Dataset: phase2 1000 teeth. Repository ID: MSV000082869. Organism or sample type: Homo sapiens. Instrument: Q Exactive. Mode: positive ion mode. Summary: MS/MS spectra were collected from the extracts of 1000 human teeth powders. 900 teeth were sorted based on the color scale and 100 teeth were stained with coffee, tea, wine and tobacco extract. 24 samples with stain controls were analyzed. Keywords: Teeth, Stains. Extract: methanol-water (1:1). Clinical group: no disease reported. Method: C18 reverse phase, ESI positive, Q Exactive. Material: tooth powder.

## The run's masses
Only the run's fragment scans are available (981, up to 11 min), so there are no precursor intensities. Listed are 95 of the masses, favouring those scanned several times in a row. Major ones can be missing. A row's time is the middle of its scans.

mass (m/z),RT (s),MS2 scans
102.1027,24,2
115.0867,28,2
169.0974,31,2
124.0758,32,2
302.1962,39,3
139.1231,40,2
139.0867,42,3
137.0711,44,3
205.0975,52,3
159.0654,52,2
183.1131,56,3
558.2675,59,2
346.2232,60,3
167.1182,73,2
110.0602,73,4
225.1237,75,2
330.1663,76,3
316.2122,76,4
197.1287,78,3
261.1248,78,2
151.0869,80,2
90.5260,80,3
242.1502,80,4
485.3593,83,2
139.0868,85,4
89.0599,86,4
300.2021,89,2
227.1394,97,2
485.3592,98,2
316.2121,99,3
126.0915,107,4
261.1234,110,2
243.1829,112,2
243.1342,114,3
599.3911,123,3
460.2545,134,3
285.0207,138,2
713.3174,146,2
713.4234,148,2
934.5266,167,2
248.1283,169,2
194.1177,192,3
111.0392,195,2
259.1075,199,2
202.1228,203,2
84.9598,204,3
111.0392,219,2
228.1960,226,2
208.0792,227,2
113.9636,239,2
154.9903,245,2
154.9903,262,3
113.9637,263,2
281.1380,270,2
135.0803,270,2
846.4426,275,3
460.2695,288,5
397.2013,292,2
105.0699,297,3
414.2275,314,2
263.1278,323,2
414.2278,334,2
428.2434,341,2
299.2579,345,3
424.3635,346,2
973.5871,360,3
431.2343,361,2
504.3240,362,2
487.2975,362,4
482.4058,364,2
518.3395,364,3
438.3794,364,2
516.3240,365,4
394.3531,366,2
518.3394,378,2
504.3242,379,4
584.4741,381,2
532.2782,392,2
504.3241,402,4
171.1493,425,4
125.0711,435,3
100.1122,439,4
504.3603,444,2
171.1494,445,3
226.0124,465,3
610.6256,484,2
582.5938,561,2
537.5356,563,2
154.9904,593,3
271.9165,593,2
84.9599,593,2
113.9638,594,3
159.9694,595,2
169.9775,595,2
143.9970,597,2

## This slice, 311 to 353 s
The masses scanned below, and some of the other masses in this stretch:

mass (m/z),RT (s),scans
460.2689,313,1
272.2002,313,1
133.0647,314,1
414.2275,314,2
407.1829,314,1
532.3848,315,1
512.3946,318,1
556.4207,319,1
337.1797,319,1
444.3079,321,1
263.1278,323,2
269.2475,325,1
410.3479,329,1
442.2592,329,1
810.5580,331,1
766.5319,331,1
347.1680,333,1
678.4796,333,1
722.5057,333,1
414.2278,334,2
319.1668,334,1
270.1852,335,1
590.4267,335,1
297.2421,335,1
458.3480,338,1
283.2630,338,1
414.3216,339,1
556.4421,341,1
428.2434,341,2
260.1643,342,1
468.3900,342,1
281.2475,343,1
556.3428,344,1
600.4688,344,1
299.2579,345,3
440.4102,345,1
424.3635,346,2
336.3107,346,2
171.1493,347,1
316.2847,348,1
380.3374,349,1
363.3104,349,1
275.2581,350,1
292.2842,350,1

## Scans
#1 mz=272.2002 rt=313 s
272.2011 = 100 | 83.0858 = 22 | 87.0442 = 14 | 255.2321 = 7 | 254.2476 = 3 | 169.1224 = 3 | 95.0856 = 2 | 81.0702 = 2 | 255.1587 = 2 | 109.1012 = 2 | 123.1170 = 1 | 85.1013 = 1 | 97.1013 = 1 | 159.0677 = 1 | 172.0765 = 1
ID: Low-mass fragments fit 123.1170 C9H15+, 109.1012 C8H13+, 95.0856 C7H11+, 85.1013 C6H13+, 83.0858 C6H11+, 81.0702 C6H9+.

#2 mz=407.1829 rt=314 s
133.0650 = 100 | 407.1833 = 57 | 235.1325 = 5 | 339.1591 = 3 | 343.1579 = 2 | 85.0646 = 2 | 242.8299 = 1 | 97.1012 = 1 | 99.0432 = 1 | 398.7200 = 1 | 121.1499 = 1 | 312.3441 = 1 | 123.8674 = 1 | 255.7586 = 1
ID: Ion formula probably C23H28NaO5+. (p = 0.76).
Peaks:
- 407.1833 = C23H28NaO5+ (precursor)
- 235.1325 = C14H19O3+ loss of C9H9NaO2
- 133.0650 = C9H9O+

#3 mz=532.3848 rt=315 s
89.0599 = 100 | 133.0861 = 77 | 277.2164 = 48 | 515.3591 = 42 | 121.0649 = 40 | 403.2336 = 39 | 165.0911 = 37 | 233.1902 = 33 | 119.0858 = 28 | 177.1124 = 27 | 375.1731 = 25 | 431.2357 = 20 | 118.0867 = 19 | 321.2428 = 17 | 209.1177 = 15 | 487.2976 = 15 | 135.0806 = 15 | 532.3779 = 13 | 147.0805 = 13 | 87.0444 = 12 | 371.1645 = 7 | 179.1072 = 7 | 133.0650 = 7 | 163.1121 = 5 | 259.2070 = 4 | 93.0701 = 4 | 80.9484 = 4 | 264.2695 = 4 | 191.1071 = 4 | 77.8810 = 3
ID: [M+NH4]+ of C28H50O8, probably CC(C)(C)CC(C)(C)c1ccc(OCCOCCOCCOCCOCCOCCOCCO)cc1. (p = 0.76). Class: Benzene and substituted derivatives.
Candidates for C28H50O8 [M+NH4]+, with the chance of each:
- CC(C)(C)CC(C)(C)c1ccc(OCCOCCOCCOCCOCCOCCOCCO)cc1, p=0.76
- something else, p=0.24
Peaks:
- 515.3591 = C28H51O8+ loss of NH3
- 403.2336 = C20H35O8+ (*c1ccc(OCCOCCOCCOCCOCCOCCOCCO)cc1)
- 277.2164 = C18H29O2+ (*CCOCCOc1ccc(C(C)(C)CC(C)(C)C)cc1)
- 259.2070 = C18H27O+
- 233.1902 = C16H25O+ (*CCOc1ccc(C(C)(C)CC(C)(C)C)cc1)
- 209.1177 = C12H17O3+
- 179.1072 = C11H15O2+
- 165.0911 = C10H13O2+
- 163.1121 = C11H15O+
- 147.0805 = C10H11O+
- 135.0806 = C9H11O+
- 133.0650 = C9H9O+
- 121.0649 = C8H9O+
- 119.0858 = C9H11+
- 93.0701 = C7H9+
- 87.0444 = C4H7O2+

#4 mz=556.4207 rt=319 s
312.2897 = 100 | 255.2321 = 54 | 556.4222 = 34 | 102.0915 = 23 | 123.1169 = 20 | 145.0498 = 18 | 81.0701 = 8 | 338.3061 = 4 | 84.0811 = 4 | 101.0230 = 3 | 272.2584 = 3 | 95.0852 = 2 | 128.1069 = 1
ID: C31H58NO7+; most likely C31H57NO7 as [M+H]+. No structure assigned. (p = 0.80).
Candidates for C31H57NO7 [M+H]+, with the chance of each:
- CCCCCCCCCCCCCC(=O)OCCN1C(C)(C)CC(OC(=O)CCC(=O)OCCO)CC1(C)C (in silico), p=0.18
- something else, p=0.82
Peaks:
- 556.4222 = C31H58NO7+ (precursor)
- 338.3061 = C21H40NO2+
- 312.2897 = C19H38NO2+
- 255.2321 = C16H31O2+
- 145.0498 = C6H9O4+
- 123.1169 = C9H15+
- 102.0915 = C5H12NO+
- 84.0811 = C5H10N+
- 81.0701 = C6H9+

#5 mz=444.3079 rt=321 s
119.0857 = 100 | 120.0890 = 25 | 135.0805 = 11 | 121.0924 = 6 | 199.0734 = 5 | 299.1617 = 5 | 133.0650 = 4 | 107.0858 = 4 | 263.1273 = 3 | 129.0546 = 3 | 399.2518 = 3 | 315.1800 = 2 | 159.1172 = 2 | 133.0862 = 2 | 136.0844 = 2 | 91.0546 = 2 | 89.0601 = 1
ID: C20H47NO7P+; most likely C20H43O7P as [M+NH4]+. No structure assigned. A better scan would help confirm this. (p = 0.77).
Peaks:
- 299.1617 = C12H28O6P+ loss of C8H19NO
- 199.0734 = C6H16O5P+
- 135.0805 = C9H11O+
- 133.0650 = C9H9O+
- 119.0857 = C9H11+

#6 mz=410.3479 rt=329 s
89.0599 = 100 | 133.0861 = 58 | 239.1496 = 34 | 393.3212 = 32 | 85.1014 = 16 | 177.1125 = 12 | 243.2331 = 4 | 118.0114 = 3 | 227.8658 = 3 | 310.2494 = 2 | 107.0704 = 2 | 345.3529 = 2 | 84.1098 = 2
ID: [M+NH4]+ of C21H44O6; a weak lead is 2-[2-[2-[2-(2-undecoxyethoxy)ethoxy]ethoxy]ethoxy]ethanol, CCCCCCCCCCCOCCOCCOCCOCCOCCO or something close to it. (p = 0.66). Class: Organooxygen compounds.
Peaks:
- 393.3212 = C21H45O6+ loss of NH3
- 239.1496 = C10H23O6+ loss of C11H25N
- 85.1014 = C6H13+

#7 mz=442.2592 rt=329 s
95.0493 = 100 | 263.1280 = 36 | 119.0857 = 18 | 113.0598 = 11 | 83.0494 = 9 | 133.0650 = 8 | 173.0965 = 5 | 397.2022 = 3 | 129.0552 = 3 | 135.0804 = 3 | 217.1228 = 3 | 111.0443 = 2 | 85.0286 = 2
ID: Ion formula probably C26H36NO5+. A better scan would help confirm this. (p = 0.75).
Peaks:
- 263.1280 = C15H19O4+ loss of C11H17NO
- 173.0965 = C12H13O+
- 133.0650 = C9H9O+
- 119.0857 = C9H11+
- 113.0598 = C6H9O2+
- 95.0493 = C6H7O+
- 83.0494 = C5H7O+

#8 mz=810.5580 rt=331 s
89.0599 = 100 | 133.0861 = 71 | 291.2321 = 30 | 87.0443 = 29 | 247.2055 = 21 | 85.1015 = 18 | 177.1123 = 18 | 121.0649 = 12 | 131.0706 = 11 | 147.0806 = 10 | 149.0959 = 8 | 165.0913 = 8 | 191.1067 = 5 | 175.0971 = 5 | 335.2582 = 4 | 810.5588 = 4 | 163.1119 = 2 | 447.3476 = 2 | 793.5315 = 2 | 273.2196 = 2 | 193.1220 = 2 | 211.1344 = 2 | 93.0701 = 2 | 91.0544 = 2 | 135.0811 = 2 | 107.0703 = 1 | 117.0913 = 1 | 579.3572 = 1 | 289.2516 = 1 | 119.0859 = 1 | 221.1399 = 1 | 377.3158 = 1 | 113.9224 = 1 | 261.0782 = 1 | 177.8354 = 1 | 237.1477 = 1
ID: [M+NH4]+ of C41H76O14; a weak lead is CCCCCCCCCc1ccc(OCCOCCOCCOCCOCCOCCOCCOCCOCCOCCOCCOCCOCCO)cc1 or something close to it. (p = 0.52).
Candidates for C41H76O14 [M+NH4]+, with the chance of each:
- CCCCCCCCCc1ccc(OCCOCCOCCOCCOCCOCCOCCOCCOCCOCCOCCOCCOCCO)cc1, p=0.23
- CCCCCCC(C)(C)c1ccc(OCCOCCOCCOCCOCCOCCOCCOCCOCCOCCOCCOCCOCCO)cc1, p=0.05
- CCC(C)CCC(CC)c1ccc(OCCOCCOCCOCCOCCOCCOCCOCCOCCOCCOCCOCCOCCO)cc1, p=0.05
- CCCCCC(C)(CC)c1ccc(OCCOCCOCCOCCOCCOCCOCCOCCOCCOCCOCCOCCOCCO)cc1, p=0.03
- something else, p=0.64
Peaks:
- 810.5588 = C41H80NO14+ (precursor)
- 335.2582 = C21H35O3+
- 291.2321 = C19H31O2+
- 247.2055 = C17H27O+
- 191.1067 = C12H15O2+
- 177.1123 = C8H17O4+
- 175.0971 = C8H15O4+
- 165.0913 = C10H13O2+
- 149.0959 = C10H13O+
- 147.0806 = C10H11O+
- 133.0861 = C6H13O3+
- 131.0706 = C6H11O3+
- 121.0649 = C8H9O+
- 89.0599 = C4H9O2+
- 87.0443 = C4H7O2+
- 85.1015 = C6H13+

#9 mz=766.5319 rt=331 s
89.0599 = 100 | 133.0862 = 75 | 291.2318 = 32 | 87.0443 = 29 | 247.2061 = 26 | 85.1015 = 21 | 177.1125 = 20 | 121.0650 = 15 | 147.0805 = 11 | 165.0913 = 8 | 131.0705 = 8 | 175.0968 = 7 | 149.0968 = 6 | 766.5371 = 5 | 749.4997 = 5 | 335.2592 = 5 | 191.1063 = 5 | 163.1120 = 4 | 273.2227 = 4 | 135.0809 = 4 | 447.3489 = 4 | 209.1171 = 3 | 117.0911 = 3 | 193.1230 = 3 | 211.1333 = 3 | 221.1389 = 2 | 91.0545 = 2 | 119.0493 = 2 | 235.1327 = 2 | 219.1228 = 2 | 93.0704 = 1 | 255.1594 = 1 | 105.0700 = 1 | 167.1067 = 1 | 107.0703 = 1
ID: [M+NH4]+ of C39H72O13; a weak lead is CCCCCCCCCc1ccc(OCCOCCOCCOCCOCCOCCOCCOCCOCCOCCOCCOCCO)cc1 or something close to it. (p = 0.52).
Candidates for C39H72O13 [M+NH4]+, with the chance of each:
- CCCCCCCCCc1ccc(OCCOCCOCCOCCOCCOCCOCCOCCOCCOCCOCCOCCO)cc1, p=0.33
- CCCCCCC(C)(C)c1ccc(OCCOCCOCCOCCOCCOCCOCCOCCOCCOCCOCCOCCO)cc1, p=0.04
- something else, p=0.63
Peaks:
- 766.5371 = C39H76NO13+ (precursor)
- 335.2592 = C21H35O3+
- 291.2318 = C19H31O2+
- 273.2227 = C19H29O+
- 247.2061 = C17H27O+
- 191.1063 = C12H15O2+
- 177.1125 = C8H17O4+
- 175.0968 = C8H15O4+
- 165.0913 = C10H13O2+
- 163.1120 = C11H15O+
- 149.0968 = C10H13O+
- 147.0805 = C10H11O+
- 133.0862 = C6H13O3+
- 131.0705 = C6H11O3+
- 121.0650 = C8H9O+
- 89.0599 = C4H9O2+
- 87.0443 = C4H7O2+
- 85.1015 = C6H13+

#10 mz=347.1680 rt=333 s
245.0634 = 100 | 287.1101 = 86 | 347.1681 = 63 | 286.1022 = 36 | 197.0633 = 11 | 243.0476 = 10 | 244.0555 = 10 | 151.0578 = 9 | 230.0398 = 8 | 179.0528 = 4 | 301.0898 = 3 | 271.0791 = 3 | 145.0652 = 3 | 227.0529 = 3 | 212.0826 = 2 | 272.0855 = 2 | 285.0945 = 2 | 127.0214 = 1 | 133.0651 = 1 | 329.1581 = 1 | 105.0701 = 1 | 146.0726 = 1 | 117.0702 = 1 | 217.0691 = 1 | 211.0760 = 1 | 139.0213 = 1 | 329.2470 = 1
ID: Formula candidates: C20H27O3S+ 0.37.

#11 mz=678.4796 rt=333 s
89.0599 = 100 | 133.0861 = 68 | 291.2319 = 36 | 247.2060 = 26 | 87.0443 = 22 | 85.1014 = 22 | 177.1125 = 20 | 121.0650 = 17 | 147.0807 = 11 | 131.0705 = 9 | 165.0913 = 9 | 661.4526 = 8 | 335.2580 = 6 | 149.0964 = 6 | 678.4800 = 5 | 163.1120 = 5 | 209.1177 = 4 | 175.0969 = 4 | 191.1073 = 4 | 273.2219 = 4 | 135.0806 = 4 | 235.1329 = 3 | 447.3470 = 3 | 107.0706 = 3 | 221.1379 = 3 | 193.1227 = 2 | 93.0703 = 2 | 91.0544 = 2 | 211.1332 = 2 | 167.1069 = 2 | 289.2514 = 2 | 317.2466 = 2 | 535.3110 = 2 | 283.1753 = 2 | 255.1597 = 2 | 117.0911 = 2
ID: [M+NH4]+ of C35H64O11; a weak lead is CCCCCCCCCc1ccc(OCCOCCOCCOCCOCCOCCOCCOCCOCCOCCO)cc1 or something close to it. (p = 0.52). Class: Phenol ethers.
Candidates for C35H64O11 [M+NH4]+, with the chance of each:
- CCCCCCCCCc1ccc(OCCOCCOCCOCCOCCOCCOCCOCCOCCOCCO)cc1, p=0.18
- CCCCCCC(C)(C)c1ccc(OCCOCCOCCOCCOCCOCCOCCOCCOCCOCCO)cc1, p=0.14
- CC(C)CC(C)CC(C)c1ccc(OCCOCCOCCOCCOCCOCCOCCOCCOCCOCCO)cc1, p=0.06
- something else, p=0.62
Peaks:
- 678.4800 = C35H68NO11+ (precursor)
- 661.4526 = C35H65O11+ loss of NH3
- 335.2580 = C21H35O3+
- 291.2319 = C19H31O2+
- 247.2060 = C17H27O+
- 209.1177 = C12H17O3+
- 177.1125 = C8H17O4+
- 175.0969 = C8H15O4+
- 165.0913 = C10H13O2+
- 163.1120 = C11H15O+
- 149.0964 = C10H13O+
- 147.0807 = C10H11O+
- 133.0861 = C6H13O3+
- 131.0705 = C6H11O3+
- 121.0650 = C8H9O+
- 89.0599 = C4H9O2+
- 87.0443 = C4H7O2+
- 85.1014 = C6H13+

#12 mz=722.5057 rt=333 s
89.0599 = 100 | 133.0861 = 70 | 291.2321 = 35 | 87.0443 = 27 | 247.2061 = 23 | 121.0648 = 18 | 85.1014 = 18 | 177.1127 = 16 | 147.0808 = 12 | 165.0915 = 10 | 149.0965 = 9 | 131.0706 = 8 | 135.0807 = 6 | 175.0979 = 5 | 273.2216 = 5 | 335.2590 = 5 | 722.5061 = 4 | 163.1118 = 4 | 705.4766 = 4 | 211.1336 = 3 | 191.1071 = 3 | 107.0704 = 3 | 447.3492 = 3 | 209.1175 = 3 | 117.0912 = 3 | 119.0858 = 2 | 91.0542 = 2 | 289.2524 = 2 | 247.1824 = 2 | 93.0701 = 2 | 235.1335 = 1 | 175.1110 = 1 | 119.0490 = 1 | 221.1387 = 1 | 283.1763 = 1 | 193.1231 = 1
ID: [M+NH4]+ of C37H68O12; a weak lead is CCCCCCCCCc1ccc(OCCOCCOCCOCCOCCOCCOCCOCCOCCOCCOCCO)cc1 or something close to it. (p = 0.52). Class: Phenol ethers.
Candidates for C37H68O12 [M+NH4]+, with the chance of each:
- CCCCCCCCCc1ccc(OCCOCCOCCOCCOCCOCCOCCOCCOCCOCCOCCO)cc1, p=0.37
- CCCCCCC(C)(C)c1ccc(OCCOCCOCCOCCOCCOCCOCCOCCOCCOCCOCCO)cc1, p=0.11
- CCC(C)CCC(CC)c1ccc(OCCOCCOCCOCCOCCOCCOCCOCCOCCOCCOCCO)cc1, p=0.06
- something else, p=0.46
Peaks:
- 722.5061 = C37H72NO12+ (precursor)
- 335.2590 = C21H35O3+
- 291.2321 = C19H31O2+
- 273.2216 = C19H29O+
- 247.2061 = C17H27O+
- 177.1127 = C8H17O4+
- 165.0915 = C10H13O2+
- 163.1118 = C11H15O+
- 149.0965 = C10H13O+
- 147.0808 = C10H11O+
- 135.0807 = C9H11O+
- 133.0861 = C6H13O3+
- 131.0706 = C6H11O3+
- 121.0648 = C8H9O+
- 89.0599 = C4H9O2+
- 87.0443 = C4H7O2+
- 85.1014 = C6H13+

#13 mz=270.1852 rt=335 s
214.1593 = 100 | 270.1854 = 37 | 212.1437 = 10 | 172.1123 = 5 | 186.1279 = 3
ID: C18H24NO+; most likely C18H23NO as [M+H]+. No structure assigned. (p = 0.88). Class: Indoles and derivatives.
Peaks:
- 270.1854 = C18H24NO+ (precursor)
- 214.1593 = C15H20N+ loss of C3H4O
- 212.1437 = C15H18N+ loss of C3H6O
- 172.1123 = C12H14N+ loss of C6H10O

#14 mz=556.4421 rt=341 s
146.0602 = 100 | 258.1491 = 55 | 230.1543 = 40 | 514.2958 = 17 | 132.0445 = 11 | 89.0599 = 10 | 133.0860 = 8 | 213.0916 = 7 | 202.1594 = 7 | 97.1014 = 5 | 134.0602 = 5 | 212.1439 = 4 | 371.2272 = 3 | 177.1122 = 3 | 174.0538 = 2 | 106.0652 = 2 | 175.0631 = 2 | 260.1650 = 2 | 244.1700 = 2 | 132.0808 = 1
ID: The ion is C28H62NO9+. (p = 0.93).
Peaks:
- 230.1543 = C15H20NO+
- 202.1594 = C14H20N+
- 133.0860 = C6H13O3+
- 97.1014 = C7H13+
- 89.0599 = C4H9O2+

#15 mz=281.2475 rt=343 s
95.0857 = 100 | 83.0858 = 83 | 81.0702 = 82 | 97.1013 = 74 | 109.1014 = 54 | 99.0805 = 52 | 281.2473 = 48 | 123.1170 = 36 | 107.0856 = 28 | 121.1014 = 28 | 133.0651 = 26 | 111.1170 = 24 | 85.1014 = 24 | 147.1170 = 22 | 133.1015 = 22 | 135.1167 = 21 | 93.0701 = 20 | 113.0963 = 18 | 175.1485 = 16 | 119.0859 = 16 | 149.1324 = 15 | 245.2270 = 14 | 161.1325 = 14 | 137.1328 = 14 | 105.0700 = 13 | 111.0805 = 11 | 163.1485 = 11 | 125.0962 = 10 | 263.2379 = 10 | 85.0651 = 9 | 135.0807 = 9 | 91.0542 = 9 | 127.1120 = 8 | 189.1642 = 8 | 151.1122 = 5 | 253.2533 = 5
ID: The ion is C18H33O2+. (p = 1.00). Class: Fatty Acyls.
Peaks:
- 281.2473 = C18H33O2+ (precursor)
- 263.2379 = C18H31O+ loss of H2O
- 253.2533 = C17H33O+ loss of CO
- 245.2270 = C18H29+ loss of 2 H2O
- 163.1485 = C12H19+ loss of C6H14O2
- 151.1122 = C10H15O+ loss of C8H18O
- 149.1324 = C11H17+ loss of C7H16O2
- 147.1170 = C11H15+
- 137.1328 = C10H17+ loss of C8H16O2
- 135.1167 = C10H15+ loss of C8H18O2
- 135.0807 = C9H11O+
- 133.1015 = C10H13+
- 127.1120 = C8H15O+ loss of C10H18O
- 125.0962 = C8H13O+ loss of C10H20O
- 123.1170 = C9H15+ loss of C9H18O2
- 121.1014 = C9H13+ loss of C9H20O2
- 119.0859 = C9H11+
- 113.0963 = C7H13O+ loss of C11H20O
- 111.1170 = C8H15+ loss of C10H18O2
- 111.0805 = C7H11O+ loss of C11H22O
- 109.1014 = C8H13+ loss of C10H20O2
- 107.0856 = C8H11+ loss of C10H22O2
- 105.0700 = C8H9+
- 99.0805 = C6H11O+ loss of C12H22O
- 97.1013 = C7H13+ loss of C11H20O2
- 95.0857 = C7H11+ loss of C11H22O2
- 93.0701 = C7H9+ loss of C11H24O2
- 91.0542 = C7H7+
- 85.1014 = C6H13+ loss of C12H20O2
- 85.0651 = C5H9O+ loss of C13H24O
- 83.0858 = C6H11+ loss of C12H22O2
- 81.0702 = C6H9+

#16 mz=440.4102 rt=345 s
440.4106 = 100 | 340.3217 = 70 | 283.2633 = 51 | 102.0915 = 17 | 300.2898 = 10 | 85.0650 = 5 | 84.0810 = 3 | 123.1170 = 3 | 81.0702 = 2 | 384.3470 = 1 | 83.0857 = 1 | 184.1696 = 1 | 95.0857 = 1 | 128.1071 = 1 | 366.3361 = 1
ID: C27H54NO3+; most likely C27H53NO3 as [M+H]+. No structure assigned. (p = 0.98). Class: Fatty Acyls.
Candidates for C27H53NO3 [M+H]+, with the chance of each:
- CCCCCCCCCCCCCCCC(=O)OCCN1C(C)(C)CC(O)CC1(C)C (in silico), p=0.20
- something else, p=0.80
Peaks:
- 440.4106 = C27H54NO3+ (precursor)
- 340.3217 = C21H42NO2+ loss of C6H12O
- 300.2898 = C18H38NO2+ loss of C9H16O
- 283.2633 = C18H35O2+ loss of C9H19NO
- 123.1170 = C9H15+
- 102.0915 = C5H12NO+
- 85.0650 = C5H9O+
- 84.0810 = C5H10N+

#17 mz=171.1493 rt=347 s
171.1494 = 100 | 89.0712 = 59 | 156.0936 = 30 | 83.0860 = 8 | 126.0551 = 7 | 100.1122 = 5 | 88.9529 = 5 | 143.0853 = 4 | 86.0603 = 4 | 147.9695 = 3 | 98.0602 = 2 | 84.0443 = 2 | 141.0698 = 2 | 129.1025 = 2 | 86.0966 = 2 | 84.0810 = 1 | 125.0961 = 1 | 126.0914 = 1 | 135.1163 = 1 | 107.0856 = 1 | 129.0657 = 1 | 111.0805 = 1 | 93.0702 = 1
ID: C9H19N2O+; most likely C9H18N2O as [M+H]+. No structure assigned. (p = 0.95).
Candidates for C9H18N2O [M+H]+, with the chance of each:
- 2-amino-N-cyclohexylpropanamide, CC(N)C(=O)NC1CCCCC1, p=0.10
- something else, p=0.90
Peaks:
- 171.1494 = C9H19N2O+ (precursor)
- 100.1122 = C6H14N+ loss of C3H5NO
- 89.0712 = C3H9N2O+ loss of C6H10
- 86.0603 = C4H8NO+ loss of C5H11N
- 83.0860 = C6H11+ loss of C3H8N2O

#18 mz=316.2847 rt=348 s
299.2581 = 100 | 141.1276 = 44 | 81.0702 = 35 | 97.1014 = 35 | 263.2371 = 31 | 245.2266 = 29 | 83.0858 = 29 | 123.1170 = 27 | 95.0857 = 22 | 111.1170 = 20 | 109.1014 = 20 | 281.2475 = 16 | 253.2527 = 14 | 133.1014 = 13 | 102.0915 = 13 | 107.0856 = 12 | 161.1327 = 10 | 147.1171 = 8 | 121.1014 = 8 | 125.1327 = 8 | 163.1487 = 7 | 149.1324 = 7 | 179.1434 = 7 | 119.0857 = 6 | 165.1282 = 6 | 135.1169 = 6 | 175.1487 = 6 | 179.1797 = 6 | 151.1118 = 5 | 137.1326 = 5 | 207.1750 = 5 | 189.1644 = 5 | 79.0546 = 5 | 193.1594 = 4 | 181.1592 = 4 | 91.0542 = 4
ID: The ion is C18H38NO3+. (p = 1.00). Class: Fatty Acyls.
Peaks:
- 299.2581 = C18H35O3+ loss of NH3
- 281.2475 = C18H33O2+ loss of H2O + NH3
- 263.2371 = C18H31O+ loss of 2 H2O + NH3
- 253.2527 = C17H33O+ loss of CH5NO2
- 245.2266 = C18H29+
- 165.1282 = C11H17O+
- 163.1487 = C12H19+
- 161.1327 = C12H17+
- 151.1118 = C10H15O+
- 149.1324 = C11H17+
- 147.1171 = C11H15+
- 141.1276 = C9H17O+ loss of C9H21NO2
- 137.1326 = C10H17+
- 135.1169 = C10H15+
- 133.1014 = C10H13+
- 125.1327 = C9H17+ loss of C9H21NO3
- 123.1170 = C9H15+
- 121.1014 = C9H13+
- 119.0857 = C9H11+
- 111.1170 = C8H15+
- 109.1014 = C8H13+
- 107.0856 = C8H11+
- 97.1014 = C7H13+
- 95.0857 = C7H11+
- 91.0542 = C7H7+
- 83.0858 = C6H11+
- 81.0702 = C6H9+
- 79.0546 = C6H7+

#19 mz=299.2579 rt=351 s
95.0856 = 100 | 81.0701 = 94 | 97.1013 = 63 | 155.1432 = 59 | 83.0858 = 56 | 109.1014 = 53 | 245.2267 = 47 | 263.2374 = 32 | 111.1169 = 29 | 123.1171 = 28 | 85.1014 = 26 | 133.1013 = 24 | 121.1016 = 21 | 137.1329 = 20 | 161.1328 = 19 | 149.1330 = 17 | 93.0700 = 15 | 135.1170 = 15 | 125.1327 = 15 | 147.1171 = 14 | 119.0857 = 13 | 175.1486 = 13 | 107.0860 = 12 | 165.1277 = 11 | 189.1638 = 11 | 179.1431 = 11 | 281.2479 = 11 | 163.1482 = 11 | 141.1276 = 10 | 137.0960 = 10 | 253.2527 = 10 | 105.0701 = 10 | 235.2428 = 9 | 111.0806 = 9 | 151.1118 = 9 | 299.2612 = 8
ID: The ion is C18H35O3+. (p = 1.00).
Peaks:
- 299.2612 = C18H35O3+ (precursor)
- 281.2479 = C18H33O2+ loss of H2O
- 263.2374 = C18H31O+ loss of 2 H2O
- 253.2527 = C17H33O+ loss of CH2O2
- 245.2267 = C18H29+ loss of 3 H2O
- 235.2428 = C17H31+ loss of CH2O2 + H2O
- 163.1482 = C12H19+
- 161.1328 = C12H17+
- 155.1432 = C10H19O+ loss of C8H16O2
- 151.1118 = C10H15O+
- 149.1330 = C11H17+
- 147.1171 = C11H15+
- 141.1276 = C9H17O+ loss of C9H18O2
- 137.1329 = C10H17+ loss of C8H18O3
- 137.0960 = C9H13O+
- 135.1170 = C10H15+
- 133.1013 = C10H13+
- 125.1327 = C9H17+ loss of C9H18O3
- 123.1171 = C9H15+ loss of C9H20O3
- 121.1016 = C9H13+
- 119.0857 = C9H11+
- 111.1169 = C8H15+ loss of C10H20O3
- 111.0806 = C7H11O+ loss of C11H24O2
- 109.1014 = C8H13+ loss of C10H22O3
- 107.0860 = C8H11+
- 105.0701 = C8H9+
- 97.1013 = C7H13+
- 95.0856 = C7H11+
- 93.0700 = C7H9+
- 85.1014 = C6H13+
- 83.0858 = C6H11+
- 81.0701 = C6H9+

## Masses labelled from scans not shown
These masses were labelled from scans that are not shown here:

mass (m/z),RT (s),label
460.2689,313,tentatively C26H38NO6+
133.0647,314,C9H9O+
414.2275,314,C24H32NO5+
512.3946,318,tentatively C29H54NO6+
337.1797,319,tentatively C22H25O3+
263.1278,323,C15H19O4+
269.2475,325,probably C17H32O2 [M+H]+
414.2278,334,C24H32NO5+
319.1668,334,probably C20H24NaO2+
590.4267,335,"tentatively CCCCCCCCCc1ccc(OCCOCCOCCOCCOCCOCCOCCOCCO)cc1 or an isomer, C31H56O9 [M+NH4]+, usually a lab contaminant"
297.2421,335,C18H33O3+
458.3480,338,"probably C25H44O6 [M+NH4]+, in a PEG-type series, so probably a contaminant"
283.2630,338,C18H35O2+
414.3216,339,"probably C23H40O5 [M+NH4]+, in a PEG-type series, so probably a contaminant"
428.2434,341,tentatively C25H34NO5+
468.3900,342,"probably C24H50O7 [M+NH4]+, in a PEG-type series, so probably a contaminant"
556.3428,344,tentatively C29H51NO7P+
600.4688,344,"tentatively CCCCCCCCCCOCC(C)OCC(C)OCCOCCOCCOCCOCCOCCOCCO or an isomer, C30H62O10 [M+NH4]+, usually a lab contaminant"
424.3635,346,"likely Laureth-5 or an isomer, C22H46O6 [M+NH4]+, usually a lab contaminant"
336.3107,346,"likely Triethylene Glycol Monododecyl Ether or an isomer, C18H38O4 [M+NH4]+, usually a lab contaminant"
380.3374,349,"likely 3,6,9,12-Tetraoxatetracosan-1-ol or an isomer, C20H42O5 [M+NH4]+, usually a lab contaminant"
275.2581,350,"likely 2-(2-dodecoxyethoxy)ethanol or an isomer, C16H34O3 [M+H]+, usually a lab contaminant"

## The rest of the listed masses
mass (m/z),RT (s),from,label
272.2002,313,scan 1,unknown
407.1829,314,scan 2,tentatively C23H28NaO5+
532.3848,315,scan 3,"likely CC(C)(C)CC(C)(C)c1ccc(OCCOCCOCCOCCOCCOCCOCCO)cc1, C28H50O8 [M+NH4]+, usually a lab contaminant"
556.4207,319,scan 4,probably C31H57NO7 [M+H]+
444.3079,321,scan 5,probably C20H43O7P [M+NH4]+
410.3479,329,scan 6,"tentatively 2-[2-[2-[2-(2-undecoxyethoxy)ethoxy]ethoxy]ethoxy]ethanol or an isomer, C21H44O6 [M+NH4]+, usually a lab contaminant"
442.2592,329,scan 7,tentatively C26H36NO5+
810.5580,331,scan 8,"tentatively CCCCCCCCCc1ccc(OCCOCCOCCOCCOCCOCCOCCOCCOCCOCCOCCOCCOCCO)cc1 or an isomer, C41H76O14 [M+NH4]+, usually a lab contaminant"
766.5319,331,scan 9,"tentatively CCCCCCCCCc1ccc(OCCOCCOCCOCCOCCOCCOCCOCCOCCOCCOCCOCCO)cc1 or an isomer, C39H72O13 [M+NH4]+, usually a lab contaminant"
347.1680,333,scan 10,unknown
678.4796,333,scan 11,"tentatively CCCCCCCCCc1ccc(OCCOCCOCCOCCOCCOCCOCCOCCOCCOCCO)cc1 or an isomer, C35H64O11 [M+NH4]+, usually a lab contaminant"
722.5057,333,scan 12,"tentatively CCCCCCCCCc1ccc(OCCOCCOCCOCCOCCOCCOCCOCCOCCOCCOCCO)cc1 or an isomer, C37H68O12 [M+NH4]+, usually a lab contaminant"
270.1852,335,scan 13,probably C18H23NO [M+H]+
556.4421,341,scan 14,"C28H62NO9+, in a PEG-type series, so probably a contaminant"
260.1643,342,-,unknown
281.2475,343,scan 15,C18H33O2+
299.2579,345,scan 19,C18H35O3+
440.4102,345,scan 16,probably C27H53NO3 [M+H]+
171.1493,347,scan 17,probably C9H18N2O [M+H]+
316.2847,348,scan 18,C18H38NO3+
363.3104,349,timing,"probably [M+H]+ of the molecule that gives 380.3374 (likely 3,6,9,12-Tetraoxatetracosan-1-ol or an isomer), usually a lab contaminant"
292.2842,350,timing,"probably [M+NH4]+ of the molecule that gives 275.2581 (likely 2-(2-dodecoxyethoxy)ethanol or an isomer), usually a lab contaminant"

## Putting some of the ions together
- At 349 s, 2 masses probably come from one molecule, likely 3,6,9,12-Tetraoxatetracosan-1-ol or an isomer (C20H42O5), usually a lab contaminant: 380.3374 [M+NH4]+ and 363.3104 [M+H]+.
- At 350 s, 2 masses probably come from one molecule, likely 2-(2-dodecoxyethoxy)ethanol or an isomer (C16H34O3), usually a lab contaminant: 275.2581 [M+H]+ and 292.2842 [M+NH4]+.